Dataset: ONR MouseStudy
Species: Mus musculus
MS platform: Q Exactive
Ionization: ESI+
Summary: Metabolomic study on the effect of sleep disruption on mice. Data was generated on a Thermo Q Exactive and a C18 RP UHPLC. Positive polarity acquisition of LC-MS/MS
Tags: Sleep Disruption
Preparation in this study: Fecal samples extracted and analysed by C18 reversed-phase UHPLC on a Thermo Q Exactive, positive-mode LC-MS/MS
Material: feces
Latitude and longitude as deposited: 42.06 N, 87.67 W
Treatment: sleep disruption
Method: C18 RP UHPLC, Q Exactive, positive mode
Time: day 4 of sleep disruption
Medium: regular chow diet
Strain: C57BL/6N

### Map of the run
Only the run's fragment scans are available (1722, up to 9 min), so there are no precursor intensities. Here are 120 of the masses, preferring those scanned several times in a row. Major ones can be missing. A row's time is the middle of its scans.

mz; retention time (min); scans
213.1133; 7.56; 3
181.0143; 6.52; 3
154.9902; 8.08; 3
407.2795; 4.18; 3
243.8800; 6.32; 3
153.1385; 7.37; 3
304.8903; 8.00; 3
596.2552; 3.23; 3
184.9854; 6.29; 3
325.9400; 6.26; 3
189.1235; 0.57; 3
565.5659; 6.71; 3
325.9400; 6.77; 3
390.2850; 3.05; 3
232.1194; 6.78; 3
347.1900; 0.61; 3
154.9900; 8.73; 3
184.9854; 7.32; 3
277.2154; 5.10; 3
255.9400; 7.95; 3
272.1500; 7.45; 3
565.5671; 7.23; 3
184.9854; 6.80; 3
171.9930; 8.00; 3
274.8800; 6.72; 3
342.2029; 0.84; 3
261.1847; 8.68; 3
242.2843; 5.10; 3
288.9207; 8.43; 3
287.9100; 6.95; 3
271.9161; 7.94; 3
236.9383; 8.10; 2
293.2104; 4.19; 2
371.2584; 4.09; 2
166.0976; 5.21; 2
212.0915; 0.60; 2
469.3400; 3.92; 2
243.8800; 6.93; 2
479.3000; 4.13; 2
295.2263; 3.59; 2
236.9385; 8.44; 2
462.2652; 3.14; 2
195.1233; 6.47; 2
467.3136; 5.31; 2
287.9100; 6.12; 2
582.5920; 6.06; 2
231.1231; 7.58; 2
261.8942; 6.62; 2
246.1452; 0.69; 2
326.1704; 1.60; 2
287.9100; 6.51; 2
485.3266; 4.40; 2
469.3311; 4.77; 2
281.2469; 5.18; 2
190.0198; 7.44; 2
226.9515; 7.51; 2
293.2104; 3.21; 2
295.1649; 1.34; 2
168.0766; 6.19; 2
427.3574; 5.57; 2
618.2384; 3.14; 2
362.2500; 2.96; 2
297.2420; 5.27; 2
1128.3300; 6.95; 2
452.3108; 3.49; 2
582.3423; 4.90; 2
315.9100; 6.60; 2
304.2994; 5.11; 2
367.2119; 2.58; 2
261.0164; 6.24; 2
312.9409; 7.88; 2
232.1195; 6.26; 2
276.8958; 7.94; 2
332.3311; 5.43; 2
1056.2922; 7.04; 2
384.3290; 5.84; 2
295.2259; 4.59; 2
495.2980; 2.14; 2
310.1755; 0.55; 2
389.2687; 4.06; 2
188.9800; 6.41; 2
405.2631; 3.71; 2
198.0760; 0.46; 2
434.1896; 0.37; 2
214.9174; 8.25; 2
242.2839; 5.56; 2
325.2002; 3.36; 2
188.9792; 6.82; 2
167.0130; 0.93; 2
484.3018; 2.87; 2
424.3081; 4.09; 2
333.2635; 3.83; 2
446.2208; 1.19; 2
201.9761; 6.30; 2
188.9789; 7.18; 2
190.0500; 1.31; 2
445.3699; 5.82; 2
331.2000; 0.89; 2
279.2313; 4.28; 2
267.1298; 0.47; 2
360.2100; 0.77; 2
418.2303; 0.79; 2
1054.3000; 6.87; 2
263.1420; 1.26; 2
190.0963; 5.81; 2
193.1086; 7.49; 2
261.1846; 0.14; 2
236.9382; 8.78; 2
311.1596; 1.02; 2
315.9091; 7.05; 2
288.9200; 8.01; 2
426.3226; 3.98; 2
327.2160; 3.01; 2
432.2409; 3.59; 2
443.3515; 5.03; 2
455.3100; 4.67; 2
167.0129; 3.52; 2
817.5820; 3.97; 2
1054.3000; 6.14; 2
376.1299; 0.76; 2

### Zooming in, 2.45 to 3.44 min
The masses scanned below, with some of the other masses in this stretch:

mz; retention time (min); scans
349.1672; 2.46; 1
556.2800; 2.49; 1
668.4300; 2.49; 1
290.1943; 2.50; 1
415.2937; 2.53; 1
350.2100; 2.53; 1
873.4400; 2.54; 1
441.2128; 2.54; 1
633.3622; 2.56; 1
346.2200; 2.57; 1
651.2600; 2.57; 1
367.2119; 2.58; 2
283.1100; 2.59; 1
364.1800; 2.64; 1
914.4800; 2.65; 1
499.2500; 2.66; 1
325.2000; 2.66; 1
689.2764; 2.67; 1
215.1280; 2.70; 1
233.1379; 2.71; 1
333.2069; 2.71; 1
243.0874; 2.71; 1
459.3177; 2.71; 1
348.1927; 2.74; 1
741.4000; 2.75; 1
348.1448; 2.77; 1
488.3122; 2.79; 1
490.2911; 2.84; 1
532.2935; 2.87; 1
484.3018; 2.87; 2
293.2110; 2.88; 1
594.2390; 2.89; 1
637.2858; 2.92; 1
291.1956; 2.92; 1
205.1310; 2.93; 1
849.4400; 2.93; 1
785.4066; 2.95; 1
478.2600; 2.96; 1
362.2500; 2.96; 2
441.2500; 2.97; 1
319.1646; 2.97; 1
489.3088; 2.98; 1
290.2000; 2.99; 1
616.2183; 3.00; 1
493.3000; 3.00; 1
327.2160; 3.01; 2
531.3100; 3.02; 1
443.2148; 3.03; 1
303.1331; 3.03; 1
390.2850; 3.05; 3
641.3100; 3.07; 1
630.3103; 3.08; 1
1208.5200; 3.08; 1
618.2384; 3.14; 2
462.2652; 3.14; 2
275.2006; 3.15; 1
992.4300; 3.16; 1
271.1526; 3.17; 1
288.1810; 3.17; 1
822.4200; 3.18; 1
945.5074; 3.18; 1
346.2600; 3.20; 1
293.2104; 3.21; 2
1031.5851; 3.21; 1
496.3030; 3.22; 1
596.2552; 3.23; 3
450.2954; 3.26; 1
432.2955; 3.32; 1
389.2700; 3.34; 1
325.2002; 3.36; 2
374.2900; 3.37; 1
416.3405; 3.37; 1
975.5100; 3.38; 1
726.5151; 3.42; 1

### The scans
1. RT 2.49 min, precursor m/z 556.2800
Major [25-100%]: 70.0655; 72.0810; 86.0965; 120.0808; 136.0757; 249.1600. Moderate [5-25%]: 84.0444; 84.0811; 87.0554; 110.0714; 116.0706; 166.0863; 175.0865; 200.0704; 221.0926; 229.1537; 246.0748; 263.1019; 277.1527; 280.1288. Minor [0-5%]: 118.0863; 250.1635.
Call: The ion is C28H38N5O7+.
Peak formulas, by exact mass: 280.1288 = C13H18N3O4+; 263.1019 = C13H15N2O4+; 249.1600 = C14H21N2O2+; 221.0926 = C11H13N2O3+; 200.0704 = C12H10NO2+; 175.0865 = C10H11N2O+; 166.0863 = C9H12NO2+; 136.0757 = C8H10NO+; 120.0808 = C8H10N+; 116.0706 = C5H10NO2+; 110.0714 = C5H8N3+; 87.0554 = C3H7N2O+; 86.0965 = C5H12N+; 84.0811 = C5H10N+; 84.0444 = C4H6NO+; 72.0810 = C4H10N+; 70.0655 = C4H8N+

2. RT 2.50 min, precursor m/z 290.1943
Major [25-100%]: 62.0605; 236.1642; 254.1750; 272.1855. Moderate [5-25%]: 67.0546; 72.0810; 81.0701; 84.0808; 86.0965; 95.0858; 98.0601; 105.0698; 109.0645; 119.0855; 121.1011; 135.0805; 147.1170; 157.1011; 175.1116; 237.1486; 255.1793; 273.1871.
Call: Ion C14H28NO5+, likely [M+H]+ of C14H27NO5; structure open.
Peak formulas, by exact mass: 272.1855 = C14H26NO4+; 254.1750 = C14H24NO3+; 237.1486 = C14H21O3+; 236.1642 = C14H22NO2+; 175.1116 = C12H15O+; 157.1011 = C12H13+; 147.1170 = C11H15+; 135.0805 = C9H11O+; 121.1011 = C9H13+; 119.0855 = C9H11+; 109.0645 = C7H9O+; 105.0698 = C8H9+; 98.0601 = C5H8NO+; 95.0858 = C7H11+; 86.0965 = C5H12N+; 84.0808 = C5H10N+; 81.0701 = C6H9+; 72.0810 = C4H10N+; 67.0546 = C5H7+; 62.0605 = C2H8NO+

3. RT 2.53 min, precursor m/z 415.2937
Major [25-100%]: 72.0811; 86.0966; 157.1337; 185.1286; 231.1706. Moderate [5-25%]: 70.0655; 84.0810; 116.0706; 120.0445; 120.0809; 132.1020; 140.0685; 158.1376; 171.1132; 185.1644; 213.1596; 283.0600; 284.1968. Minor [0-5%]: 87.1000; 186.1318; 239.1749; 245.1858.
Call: Ion C20H39N4O5+, likely [M+H]+ of C20H38N4O5; structure open. Likely class: Polypeptides. A better scan would help confirm this.
Peak formulas, by exact mass: 284.1968 = C14H26N3O3+; 245.1858 = C12H25N2O3+; 239.1749 = C13H23N2O2+; 231.1706 = C11H23N2O3+; 213.1596 = C11H21N2O2+; 185.1644 = C10H21N2O+; 185.1286 = C9H17N2O2+; 171.1132 = C8H15N2O2+; 157.1337 = C8H17N2O+; 132.1020 = C6H14NO2+; 120.0809 = C8H10N+; 120.0445 = C7H6NO+; 116.0706 = C5H10NO2+; 86.0966 = C5H12N+; 84.0810 = C5H10N+; 72.0811 = C4H10N+; 70.0655 = C4H8N+

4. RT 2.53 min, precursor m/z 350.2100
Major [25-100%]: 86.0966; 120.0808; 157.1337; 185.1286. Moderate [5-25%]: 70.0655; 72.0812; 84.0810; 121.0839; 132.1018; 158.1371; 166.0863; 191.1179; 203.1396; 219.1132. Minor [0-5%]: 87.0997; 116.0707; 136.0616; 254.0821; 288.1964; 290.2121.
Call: Ion C18H28N3O4+, likely [M+H]+ of C18H27N3O4; structure open. A better scan would help confirm this.
Peak formulas, by exact mass: 219.1132 = C12H15N2O2+; 203.1396 = C9H19N2O3+; 191.1179 = C11H15N2O+; 185.1286 = C9H17N2O2+; 166.0863 = C9H12NO2+; 157.1337 = C8H17N2O+; 132.1018 = C6H14NO2+; 120.0808 = C8H10N+; 86.0966 = C5H12N+; 84.0810 = C5H10N+; 72.0812 = C4H10N+; 70.0655 = C4H8N+

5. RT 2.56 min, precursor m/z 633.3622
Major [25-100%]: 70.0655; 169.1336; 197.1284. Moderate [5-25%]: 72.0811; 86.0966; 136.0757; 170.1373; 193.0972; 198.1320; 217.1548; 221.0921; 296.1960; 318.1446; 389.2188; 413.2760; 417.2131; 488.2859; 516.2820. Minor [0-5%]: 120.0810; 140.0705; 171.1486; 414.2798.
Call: Ion C31H49N6O8+, likely [M+H]+ of C31H48N6O8; structure open.
Peak formulas, by exact mass: 516.2820 = C26H38N5O6+; 488.2859 = C25H38N5O5+; 417.2131 = C21H29N4O5+; 413.2760 = C20H37N4O5+; 318.1446 = C16H20N3O4+; 296.1960 = C15H26N3O3+; 221.0921 = C11H13N2O3+; 217.1548 = C10H21N2O3+; 197.1284 = C10H17N2O2+; 193.0972 = C10H13N2O2+; 171.1486 = C9H19N2O+; 169.1336 = C9H17N2O+; 140.0705 = C7H10NO2+; 136.0757 = C8H10NO+; 120.0810 = C8H10N+; 86.0966 = C5H12N+; 72.0811 = C4H10N+; 70.0655 = C4H8N+
Structure candidates for C31H48N6O8 [M+H]+, most likely first: CC(C)C(NC(=O)C(NC(=O)C(NC(=O)C1CCCN1C(=O)C(Cc1ccc(O)cc1)NC(=O)CN)C(C)C)C(C)C)C(=O)O (in silico) 0.22; something else 0.78

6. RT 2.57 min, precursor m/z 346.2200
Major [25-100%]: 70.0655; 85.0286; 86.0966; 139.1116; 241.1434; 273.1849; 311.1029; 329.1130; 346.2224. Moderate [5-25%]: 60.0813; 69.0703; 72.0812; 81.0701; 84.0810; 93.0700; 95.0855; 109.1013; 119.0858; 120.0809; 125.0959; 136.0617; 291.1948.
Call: Ion C17H32NO6+, likely [M+H]+ of C17H31NO6; structure open.
Peak formulas, by exact mass: 346.2224 = precursor; 241.1434 = C13H21O4+; 139.1116 = C9H15O+; 136.0617 = C4H10NO4+; 125.0959 = C8H13O+; 120.0809 = C8H10N+; 119.0858 = C9H11+; 109.1013 = C8H13+; 95.0855 = C7H11+; 93.0700 = C7H9+; 86.0966 = C5H12N+; 85.0286 = C4H5O2+; 84.0810 = C5H10N+; 81.0701 = C6H9+; 72.0812 = C4H10N+; 70.0655 = C4H8N+; 69.0703 = C5H9+; 60.0813 = C3H10N+

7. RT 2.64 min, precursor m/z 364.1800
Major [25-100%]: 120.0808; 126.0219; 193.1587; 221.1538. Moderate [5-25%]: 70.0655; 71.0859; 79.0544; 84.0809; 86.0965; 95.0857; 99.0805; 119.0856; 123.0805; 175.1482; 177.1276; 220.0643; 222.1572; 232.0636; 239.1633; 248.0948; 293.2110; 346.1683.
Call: Ion C16H30NO6S+, likely [M+H]+ of C16H29NO6S; structure open.
Peak formulas, by exact mass: 346.1683 = C16H28NO5S+; 248.0948 = C10H18NO4S+; 239.1633 = C14H23O3+; 232.0636 = C9H14NO4S+; 221.1538 = C14H21O2+; 220.0643 = C8H14NO4S+; 193.1587 = C13H21O+; 177.1276 = C12H17O+; 175.1482 = C13H19+; 126.0219 = C2H8NO3S+; 123.0805 = C8H11O+; 120.0808 = C8H10N+; 119.0856 = C9H11+; 99.0805 = C6H11O+; 95.0857 = C7H11+; 86.0965 = C5H12N+; 84.0809 = C5H10N+; 79.0544 = C6H7+; 71.0859 = C5H11+; 70.0655 = C4H8N+
Structure candidates for C16H29NO6S [M+H]+, most likely first: CCCCCC(=O)CCC(=O)CCCCC(=O)NCCS(=O)(=O)O (in silico) 0.15; CCCCCC(=O)CCCC(=O)CCCC(=O)NCCS(=O)(=O)O (in silico) 0.03; something else 0.82

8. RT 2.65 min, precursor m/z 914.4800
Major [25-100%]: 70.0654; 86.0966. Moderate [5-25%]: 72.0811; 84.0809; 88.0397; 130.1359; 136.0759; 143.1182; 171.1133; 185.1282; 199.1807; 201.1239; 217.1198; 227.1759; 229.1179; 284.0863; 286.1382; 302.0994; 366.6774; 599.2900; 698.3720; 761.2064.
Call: Tentative composition C40H68N9O15+. A better scan would help confirm this.
Peak formulas, by exact mass: 229.1179 = C10H17N2O4+; 227.1759 = C12H23N2O2+; 201.1239 = C9H17N2O3+; 199.1807 = C11H23N2O+; 185.1282 = C9H17N2O2+; 171.1133 = C8H15N2O2+; 143.1182 = C7H15N2O+; 136.0759 = C8H10NO+; 88.0397 = C3H6NO2+; 86.0966 = C5H12N+; 84.0809 = C5H10N+; 72.0811 = C4H10N+; 70.0654 = C4H8N+

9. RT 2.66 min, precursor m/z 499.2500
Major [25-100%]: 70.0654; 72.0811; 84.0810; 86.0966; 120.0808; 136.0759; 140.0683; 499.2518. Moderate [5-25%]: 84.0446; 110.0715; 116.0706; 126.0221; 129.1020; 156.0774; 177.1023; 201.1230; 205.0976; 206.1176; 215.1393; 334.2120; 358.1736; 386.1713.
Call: Tentative composition C24H36N4NaO6+. Another ion of the same compound would help confirm this.
Peak formulas, by exact mass: 499.2518 = precursor; 206.1176 = C12H16NO2+; 201.1230 = C9H17N2O3+; 177.1023 = C10H13N2O+; 140.0683 = C5H11NNaO2+; 136.0759 = C8H10NO+; 129.1020 = C6H13N2O+; 120.0808 = C8H10N+; 116.0706 = C5H10NO2+; 110.0715 = C5H8N3+; 86.0966 = C5H12N+; 84.0810 = C5H10N+; 84.0446 = C4H6NO+; 72.0811 = C4H10N+; 70.0654 = C4H8N+

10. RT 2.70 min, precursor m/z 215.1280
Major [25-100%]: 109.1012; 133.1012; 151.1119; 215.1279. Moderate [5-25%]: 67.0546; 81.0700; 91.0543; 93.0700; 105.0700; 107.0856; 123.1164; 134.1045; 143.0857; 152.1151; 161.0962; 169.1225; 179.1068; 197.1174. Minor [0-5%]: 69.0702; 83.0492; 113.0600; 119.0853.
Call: The ion is C11H19O4+.
Peak formulas, by exact mass: 215.1279 = precursor; 197.1174 = C11H17O3+; 179.1068 = C11H15O2+; 169.1225 = C10H17O2+; 161.0962 = C11H13O+; 151.1119 = C10H15O+; 143.0857 = C11H11+; 133.1012 = C10H13+; 123.1164 = C9H15+; 119.0853 = C9H11+; 113.0600 = C6H9O2+; 109.1012 = C8H13+; 107.0856 = C8H11+; 105.0700 = C8H9+; 93.0700 = C7H9+; 91.0543 = C7H7+; 83.0492 = C5H7O+; 81.0700 = C6H9+; 69.0702 = C5H9+; 67.0546 = C5H7+

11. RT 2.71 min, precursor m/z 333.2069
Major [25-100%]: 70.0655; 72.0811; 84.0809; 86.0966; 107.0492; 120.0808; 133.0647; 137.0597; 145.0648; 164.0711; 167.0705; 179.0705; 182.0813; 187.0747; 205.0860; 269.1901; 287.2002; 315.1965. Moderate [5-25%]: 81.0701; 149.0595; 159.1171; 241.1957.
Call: Probably not a sample metabolite as such: calcium adduct ion, CaC16H36NOCl+.

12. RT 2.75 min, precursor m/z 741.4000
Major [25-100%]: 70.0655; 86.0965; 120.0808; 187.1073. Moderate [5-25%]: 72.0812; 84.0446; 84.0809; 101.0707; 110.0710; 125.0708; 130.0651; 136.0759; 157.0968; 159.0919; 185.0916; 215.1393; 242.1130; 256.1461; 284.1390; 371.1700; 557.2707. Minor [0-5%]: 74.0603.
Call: Ion C36H53N8O9+, likely [M+H]+ of C36H52N8O9; structure open. Likely class: Polypeptides.
Peak formulas, by exact mass: 284.1390 = C16H18N3O2+; 242.1130 = C10H16N3O4+; 215.1393 = C10H19N2O3+; 187.1073 = C8H15N2O3+; 185.0916 = C8H13N2O3+; 159.0919 = C10H11N2+; 157.0968 = C7H13N2O2+; 136.0759 = C8H10NO+; 130.0651 = C9H8N+; 125.0708 = C6H9N2O+; 120.0808 = C8H10N+; 110.0710 = C5H8N3+; 101.0707 = C4H9N2O+; 86.0965 = C5H12N+; 84.0809 = C5H10N+; 84.0446 = C4H6NO+; 74.0603 = C3H8NO+; 72.0812 = C4H10N+; 70.0655 = C4H8N+

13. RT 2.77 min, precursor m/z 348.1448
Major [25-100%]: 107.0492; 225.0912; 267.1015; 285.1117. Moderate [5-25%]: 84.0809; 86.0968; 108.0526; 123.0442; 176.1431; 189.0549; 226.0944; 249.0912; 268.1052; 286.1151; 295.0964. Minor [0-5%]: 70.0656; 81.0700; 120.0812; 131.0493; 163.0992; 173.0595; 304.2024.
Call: Ion C18H22NO6+, likely [M+NH4]+ of C18H18O6; structure open.
Peak formulas, by exact mass: 295.0964 = C18H15O4+; 285.1117 = C17H17O4+; 267.1015 = C17H15O3+; 249.0912 = C17H13O2+; 225.0912 = C15H13O2+; 189.0549 = C11H9O3+; 176.1431 = C12H18N+; 173.0595 = C11H9O2+; 131.0493 = C9H7O+; 123.0442 = C7H7O2+; 107.0492 = C7H7O+

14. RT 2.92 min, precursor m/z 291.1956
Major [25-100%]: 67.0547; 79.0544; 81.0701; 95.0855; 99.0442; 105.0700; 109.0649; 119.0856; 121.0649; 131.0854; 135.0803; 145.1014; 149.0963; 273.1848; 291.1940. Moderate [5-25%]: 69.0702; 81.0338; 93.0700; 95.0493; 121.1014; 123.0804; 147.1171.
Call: The ion is C18H27O3+.
Peak formulas, by exact mass: 291.1940 = precursor; 273.1848 = C18H25O2+; 149.0963 = C10H13O+; 147.1171 = C11H15+; 145.1014 = C11H13+; 135.0803 = C9H11O+; 131.0854 = C10H11+; 123.0804 = C8H11O+; 121.1014 = C9H13+; 121.0649 = C8H9O+; 119.0856 = C9H11+; 109.0649 = C7H9O+; 105.0700 = C8H9+; 99.0442 = C5H7O2+; 95.0855 = C7H11+; 95.0493 = C6H7O+; 93.0700 = C7H9+; 81.0701 = C6H9+; 81.0338 = C5H5O+; 79.0544 = C6H7+; 69.0702 = C5H9+; 67.0547 = C5H7+

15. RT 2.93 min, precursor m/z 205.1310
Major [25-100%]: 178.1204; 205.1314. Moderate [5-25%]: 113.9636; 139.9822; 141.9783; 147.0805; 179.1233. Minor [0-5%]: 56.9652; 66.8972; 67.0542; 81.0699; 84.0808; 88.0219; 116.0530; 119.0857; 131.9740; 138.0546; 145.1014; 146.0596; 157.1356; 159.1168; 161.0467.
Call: The ion is C10H18N2NaO+. A better scan would help confirm this.
Peak formulas, by exact mass: 205.1314 = precursor; 178.1204 = C9H17NNaO+; 119.0857 = C9H11+; 84.0808 = C5H10N+; 81.0699 = C6H9+

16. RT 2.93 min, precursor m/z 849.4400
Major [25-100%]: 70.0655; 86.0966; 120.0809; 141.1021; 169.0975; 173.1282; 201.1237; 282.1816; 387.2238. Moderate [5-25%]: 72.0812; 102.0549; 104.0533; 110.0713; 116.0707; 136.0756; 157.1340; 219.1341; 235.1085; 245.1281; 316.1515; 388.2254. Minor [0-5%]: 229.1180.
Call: Ion C39H61N8O13+, likely [M+H]+ of C39H60N8O13; structure open.
Peak formulas, by exact mass: 282.1816 = C14H24N3O3+; 245.1281 = C14H17N2O2+; 235.1085 = C12H15N2O3+; 201.1237 = C9H17N2O3+; 173.1282 = C8H17N2O2+; 169.0975 = C8H13N2O2+; 157.1340 = C8H17N2O+; 141.1021 = C7H13N2O+; 136.0756 = C8H10NO+; 120.0809 = C8H10N+; 116.0707 = C5H10NO2+; 110.0713 = C5H8N3+; 102.0549 = C4H8NO2+; 86.0966 = C5H12N+; 72.0812 = C4H10N+; 70.0655 = C4H8N+

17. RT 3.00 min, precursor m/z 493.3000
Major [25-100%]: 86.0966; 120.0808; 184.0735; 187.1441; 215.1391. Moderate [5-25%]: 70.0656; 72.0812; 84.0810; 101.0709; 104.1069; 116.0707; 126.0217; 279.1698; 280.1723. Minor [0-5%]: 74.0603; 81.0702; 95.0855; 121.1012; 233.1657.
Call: By mass alone: 120.0808 C8H10N+, 116.0707 C5H10NO2+, 104.1069 C5H14NO+, 101.0709 C4H9N2O+, 86.0966 C5H12N+, 84.0810 C5H10N+, 72.0812 C4H10N+, 70.0656 C4H8N+. Often a marker: 120.0808 (phenylalanine immonium), 104.1069 (choline), 70.0656 (proline immonium); isomers are possible. Formula candidates: C25H41N4O6+ 0.18. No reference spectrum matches.

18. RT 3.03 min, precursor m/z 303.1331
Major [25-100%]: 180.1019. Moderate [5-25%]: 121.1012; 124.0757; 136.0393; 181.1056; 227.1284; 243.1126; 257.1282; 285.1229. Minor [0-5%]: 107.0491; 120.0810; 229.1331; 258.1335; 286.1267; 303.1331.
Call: Ion C16H19N2O4+, likely [M+H]+ of C16H18N2O4; structure open.
Peak formulas, by exact mass: 303.1331 = precursor; 285.1229 = C16H17N2O3+; 257.1282 = C15H17N2O2+; 243.1126 = C14H15N2O2+; 180.1019 = C10H14NO2+; 136.0393 = C7H6NO2+; 124.0757 = C7H10NO+; 121.1012 = C9H13+; 107.0491 = C7H7O+

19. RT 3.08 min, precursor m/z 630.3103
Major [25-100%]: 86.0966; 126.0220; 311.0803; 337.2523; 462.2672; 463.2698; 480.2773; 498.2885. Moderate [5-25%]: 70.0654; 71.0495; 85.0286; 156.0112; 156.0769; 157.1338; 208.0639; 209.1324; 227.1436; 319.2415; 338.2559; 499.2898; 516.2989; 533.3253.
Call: The ion is C26H52N3O10S2+. Another ion of the same compound would help confirm this.
Peak formulas, by exact mass: 533.3253 = C26H49N2O7S+; 227.1436 = C16H19O+; 208.0639 = C7H14NO4S+; 157.1338 = C8H17N2O+; 156.0769 = C6H10N3O2+; 156.0112 = C6H6NO2S+; 126.0220 = C2H8NO3S+; 86.0966 = C5H12N+; 85.0286 = C4H5O2+; 71.0495 = C4H7O+; 70.0654 = C4H8N+

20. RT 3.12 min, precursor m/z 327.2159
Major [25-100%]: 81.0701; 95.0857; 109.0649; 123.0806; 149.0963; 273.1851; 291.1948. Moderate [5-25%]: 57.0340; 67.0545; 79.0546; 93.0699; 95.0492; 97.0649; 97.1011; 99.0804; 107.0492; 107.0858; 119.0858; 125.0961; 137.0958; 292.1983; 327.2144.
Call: The ion is C18H31O5+.
Peak formulas, by exact mass: 327.2144 = precursor; 291.1948 = C18H27O3+; 273.1851 = C18H25O2+; 149.0963 = C10H13O+; 137.0958 = C9H13O+; 125.0961 = C8H13O+; 123.0806 = C8H11O+; 119.0858 = C9H11+; 109.0649 = C7H9O+; 107.0858 = C8H11+; 107.0492 = C7H7O+; 99.0804 = C6H11O+; 97.1011 = C7H13+; 97.0649 = C6H9O+; 95.0857 = C7H11+; 95.0492 = C6H7O+; 93.0699 = C7H9+; 81.0701 = C6H9+; 79.0546 = C6H7+; 67.0545 = C5H7+; 57.0340 = C3H5O+

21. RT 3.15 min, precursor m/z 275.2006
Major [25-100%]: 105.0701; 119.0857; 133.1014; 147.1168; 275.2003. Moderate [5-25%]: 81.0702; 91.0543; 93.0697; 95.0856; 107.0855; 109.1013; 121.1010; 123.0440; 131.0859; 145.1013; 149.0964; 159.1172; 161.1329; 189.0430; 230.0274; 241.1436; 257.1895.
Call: Level 4: C18H27O2+.
Peak formulas, by exact mass: 275.2003 = precursor; 257.1895 = C18H25O+; 161.1329 = C12H17+; 159.1172 = C12H15+; 149.0964 = C10H13O+; 147.1168 = C11H15+; 145.1013 = C11H13+; 133.1014 = C10H13+; 131.0859 = C10H11+; 123.0440 = C7H7O2+; 121.1010 = C9H13+; 119.0857 = C9H11+; 109.1013 = C8H13+; 107.0855 = C8H11+; 105.0701 = C8H9+; 95.0856 = C7H11+; 93.0697 = C7H9+; 91.0543 = C7H7+; 81.0702 = C6H9+

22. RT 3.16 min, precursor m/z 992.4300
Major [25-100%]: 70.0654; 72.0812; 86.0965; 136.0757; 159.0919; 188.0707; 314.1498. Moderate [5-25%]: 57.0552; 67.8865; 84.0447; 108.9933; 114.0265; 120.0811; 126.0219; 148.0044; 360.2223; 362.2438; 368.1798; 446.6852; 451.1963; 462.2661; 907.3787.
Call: Tentative composition C46H62N11O12S+.
Peak formulas, by exact mass: 907.3787 = C42H55N10O11S+; 159.0919 = C10H11N2+; 136.0757 = C8H10NO+; 126.0219 = C2H8NO3S+; 120.0811 = C8H10N+; 86.0965 = C5H12N+; 84.0447 = C4H6NO+; 72.0812 = C4H10N+; 70.0654 = C4H8N+

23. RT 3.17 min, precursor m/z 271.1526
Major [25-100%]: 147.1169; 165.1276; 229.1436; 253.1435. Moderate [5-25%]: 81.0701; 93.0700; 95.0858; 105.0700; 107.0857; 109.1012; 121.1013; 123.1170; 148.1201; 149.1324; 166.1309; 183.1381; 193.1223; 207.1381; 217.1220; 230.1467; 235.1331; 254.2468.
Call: Ion C14H23O5+, likely [M+H]+ of C14H22O5; structure open.
Peak formulas, by exact mass: 253.1435 = C14H21O4+; 235.1331 = C14H19O3+; 229.1436 = C12H21O4+; 217.1220 = C14H17O2+; 207.1381 = C13H19O2+; 193.1223 = C12H17O2+; 183.1381 = C11H19O2+; 165.1276 = C11H17O+; 149.1324 = C11H17+; 147.1169 = C11H15+; 123.1170 = C9H15+; 121.1013 = C9H13+; 109.1012 = C8H13+; 107.0857 = C8H11+; 105.0700 = C8H9+; 95.0858 = C7H11+; 93.0700 = C7H9+; 81.0701 = C6H9+

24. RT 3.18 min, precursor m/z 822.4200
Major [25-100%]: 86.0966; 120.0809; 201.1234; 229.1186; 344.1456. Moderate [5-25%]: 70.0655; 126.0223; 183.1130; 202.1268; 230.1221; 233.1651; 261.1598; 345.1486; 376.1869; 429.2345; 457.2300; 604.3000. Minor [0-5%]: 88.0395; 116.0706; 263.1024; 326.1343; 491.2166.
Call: Ion C38H60N7O13+, likely [M+H]+ of C38H59N7O13; structure open.
Peak formulas, by exact mass: 261.1598 = C15H21N2O2+; 233.1651 = C14H21N2O+; 201.1234 = C9H17N2O3+; 183.1130 = C9H15N2O2+; 120.0809 = C8H10N+; 86.0966 = C5H12N+; 70.0655 = C4H8N+

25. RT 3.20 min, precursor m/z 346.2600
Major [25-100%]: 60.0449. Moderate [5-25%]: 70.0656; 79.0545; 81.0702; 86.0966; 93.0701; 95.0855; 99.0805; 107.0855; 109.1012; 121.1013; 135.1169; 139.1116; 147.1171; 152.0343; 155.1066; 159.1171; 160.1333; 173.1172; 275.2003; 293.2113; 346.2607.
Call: The ion is C18H36NO5+.
Peak formulas, by exact mass: 346.2607 = precursor; 293.2113 = C18H29O3+; 275.2003 = C18H27O2+; 173.1172 = C9H17O3+; 160.1333 = C8H18NO2+; 159.1171 = C12H15+; 155.1066 = C9H15O2+; 147.1171 = C11H15+; 139.1116 = C9H15O+; 135.1169 = C10H15+; 121.1013 = C9H13+; 109.1012 = C8H13+; 107.0855 = C8H11+; 99.0805 = C6H11O+; 95.0855 = C7H11+; 93.0701 = C7H9+; 86.0966 = C5H12N+; 81.0702 = C6H9+; 79.0545 = C6H7+; 70.0656 = C4H8N+; 60.0449 = C2H6NO+

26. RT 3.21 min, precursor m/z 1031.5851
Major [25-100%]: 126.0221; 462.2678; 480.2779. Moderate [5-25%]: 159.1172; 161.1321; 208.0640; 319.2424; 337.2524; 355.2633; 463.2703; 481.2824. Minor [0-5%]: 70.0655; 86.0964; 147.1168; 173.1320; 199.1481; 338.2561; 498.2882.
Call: The ion is C52H91N2O14S2+. Likely class: Steroids and steroid derivatives.
Peak formulas, by exact mass: 355.2633 = C24H35O2+; 208.0640 = C7H14NO4S+; 161.1321 = C12H17+; 159.1172 = C12H15+; 147.1168 = C11H15+; 126.0221 = C2H8NO3S+; 86.0964 = C5H12N+

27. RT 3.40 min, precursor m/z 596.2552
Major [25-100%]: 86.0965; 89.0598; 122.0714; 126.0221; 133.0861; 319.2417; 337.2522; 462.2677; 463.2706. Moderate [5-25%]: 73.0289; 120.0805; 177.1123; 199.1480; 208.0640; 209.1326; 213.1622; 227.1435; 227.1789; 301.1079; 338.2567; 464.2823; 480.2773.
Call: [M+H]+ of C26H45NO10S2; a weak lead is 3-Sulfocholyltaurine, CC(CCC(=O)NCCS(=O)(=O)O)C1CCC2C3C(O)CC4CC(OS(=O)(=O)O)CCC4(C)C3CC(O)C12C or something close to it. Likely class: Steroids and steroid derivatives.
Peak formulas, by exact mass: 480.2773 = C22H42NO10+; 464.2823 = C22H42NO9+; 337.2522 = C24H33O+; 319.2417 = C24H31+; 227.1789 = C17H23+; 227.1435 = C16H19O+; 209.1326 = C16H17+; 208.0640 = C7H14NO4S+; 199.1480 = C15H19+; 177.1123 = C8H17O4+; 133.0861 = C6H13O3+; 126.0221 = C2H8NO3S+; 120.0805 = C8H10N+; 89.0598 = C4H9O2+; 86.0965 = C5H12N+; 73.0289 = C3H5O2+
Structure candidates for C26H45NO10S2 [M+H]+, most likely first: 3-Sulfocholyltaurine, CC(CCC(=O)NCCS(=O)(=O)O)C1CCC2C3C(O)CC4CC(OS(=O)(=O)O)CCC4(C)C3CC(O)C12C 0.16; something else 0.84

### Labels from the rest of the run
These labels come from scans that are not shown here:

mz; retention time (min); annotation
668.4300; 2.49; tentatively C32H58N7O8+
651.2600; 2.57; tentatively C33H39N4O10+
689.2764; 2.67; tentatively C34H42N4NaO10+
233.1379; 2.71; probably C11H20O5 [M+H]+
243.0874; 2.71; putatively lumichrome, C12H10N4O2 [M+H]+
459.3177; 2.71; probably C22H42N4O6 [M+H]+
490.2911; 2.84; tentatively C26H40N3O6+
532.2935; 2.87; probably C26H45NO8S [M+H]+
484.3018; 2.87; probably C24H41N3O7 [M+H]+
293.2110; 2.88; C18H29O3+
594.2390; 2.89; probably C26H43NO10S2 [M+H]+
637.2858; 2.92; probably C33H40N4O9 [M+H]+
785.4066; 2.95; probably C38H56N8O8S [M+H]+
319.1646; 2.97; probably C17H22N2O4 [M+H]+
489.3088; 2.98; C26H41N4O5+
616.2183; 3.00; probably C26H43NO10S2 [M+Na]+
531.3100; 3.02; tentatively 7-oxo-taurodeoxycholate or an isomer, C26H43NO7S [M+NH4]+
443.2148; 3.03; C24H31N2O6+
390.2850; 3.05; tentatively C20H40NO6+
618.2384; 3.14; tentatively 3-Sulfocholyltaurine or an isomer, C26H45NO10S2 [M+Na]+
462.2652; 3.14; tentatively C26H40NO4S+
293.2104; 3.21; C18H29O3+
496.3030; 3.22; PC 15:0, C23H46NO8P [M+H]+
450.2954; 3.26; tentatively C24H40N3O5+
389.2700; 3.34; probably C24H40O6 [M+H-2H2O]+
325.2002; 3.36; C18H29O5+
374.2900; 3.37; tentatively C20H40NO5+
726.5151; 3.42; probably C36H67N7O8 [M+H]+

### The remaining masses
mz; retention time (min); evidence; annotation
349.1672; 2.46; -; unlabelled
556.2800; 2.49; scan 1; C28H38N5O7+
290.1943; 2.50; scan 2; probably C14H27NO5 [M+H]+
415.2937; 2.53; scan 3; probably C20H38N4O5 [M+H]+
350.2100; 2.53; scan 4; probably C18H27N3O4 [M+H]+
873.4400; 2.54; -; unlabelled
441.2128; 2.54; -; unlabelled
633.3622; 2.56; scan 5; probably C31H48N6O8 [M+H]+
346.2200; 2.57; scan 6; probably C17H31NO6 [M+H]+
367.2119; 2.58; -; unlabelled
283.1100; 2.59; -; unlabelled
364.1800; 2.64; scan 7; probably C16H29NO6S [M+H]+
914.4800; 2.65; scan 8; tentatively C40H68N9O15+
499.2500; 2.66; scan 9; tentatively C24H36N4NaO6+
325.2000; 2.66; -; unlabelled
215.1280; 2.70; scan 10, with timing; probably [M+H-H2O]+ of the molecule that gives 233.1379 (C11H20O5)
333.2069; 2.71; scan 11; probably a calcium adduct ion
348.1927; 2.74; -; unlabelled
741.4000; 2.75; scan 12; probably C36H52N8O9 [M+H]+
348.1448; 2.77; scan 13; probably C18H18O6 [M+NH4]+
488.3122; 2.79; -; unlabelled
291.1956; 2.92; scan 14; C18H27O3+
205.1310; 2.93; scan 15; probably C10H18N2NaO+
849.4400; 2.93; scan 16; probably C39H60N8O13 [M+H]+
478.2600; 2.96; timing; probably [M+H-2H2O]+ of the molecule that gives 531.3100 (tentatively 7-oxo-taurodeoxycholate or an isomer)
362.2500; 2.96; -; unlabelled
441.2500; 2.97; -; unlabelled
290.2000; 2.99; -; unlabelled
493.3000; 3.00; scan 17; unlabelled
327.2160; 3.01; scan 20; C18H31O5+
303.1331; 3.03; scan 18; probably C16H18N2O4 [M+H]+
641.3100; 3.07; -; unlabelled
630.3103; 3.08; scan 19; probably C26H52N3O10S2+
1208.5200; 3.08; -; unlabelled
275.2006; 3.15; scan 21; C18H27O2+
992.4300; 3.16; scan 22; tentatively C46H62N11O12S+
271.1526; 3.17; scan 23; probably C14H22O5 [M+H]+
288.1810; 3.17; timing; probably [M+NH4]+ of the molecule that gives 271.1526 (C14H22O5)
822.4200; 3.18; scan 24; probably C38H59N7O13 [M+H]+
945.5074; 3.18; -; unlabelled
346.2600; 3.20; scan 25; C18H36NO5+
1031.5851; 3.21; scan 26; C52H91N2O14S2+
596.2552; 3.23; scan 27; tentatively 3-Sulfocholyltaurine or an isomer, C26H45NO10S2 [M+H]+
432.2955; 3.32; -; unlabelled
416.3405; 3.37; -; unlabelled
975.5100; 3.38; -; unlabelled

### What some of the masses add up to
- At 2.71 min, 2 masses probably come from one molecule, C11H20O5: 233.1379 [M+H]+ and 215.1280 [M+H-H2O]+.
- At 3.02 min, 2 masses probably come from one molecule, tentatively 7-oxo-taurodeoxycholate or an isomer (C26H43NO7S): 531.3100 [M+NH4]+ and 478.2600 [M+H-2H2O]+.
- At 3.17 min, 2 masses probably come from one molecule, C14H22O5: 271.1526 [M+H]+ and 288.1810 [M+NH4]+.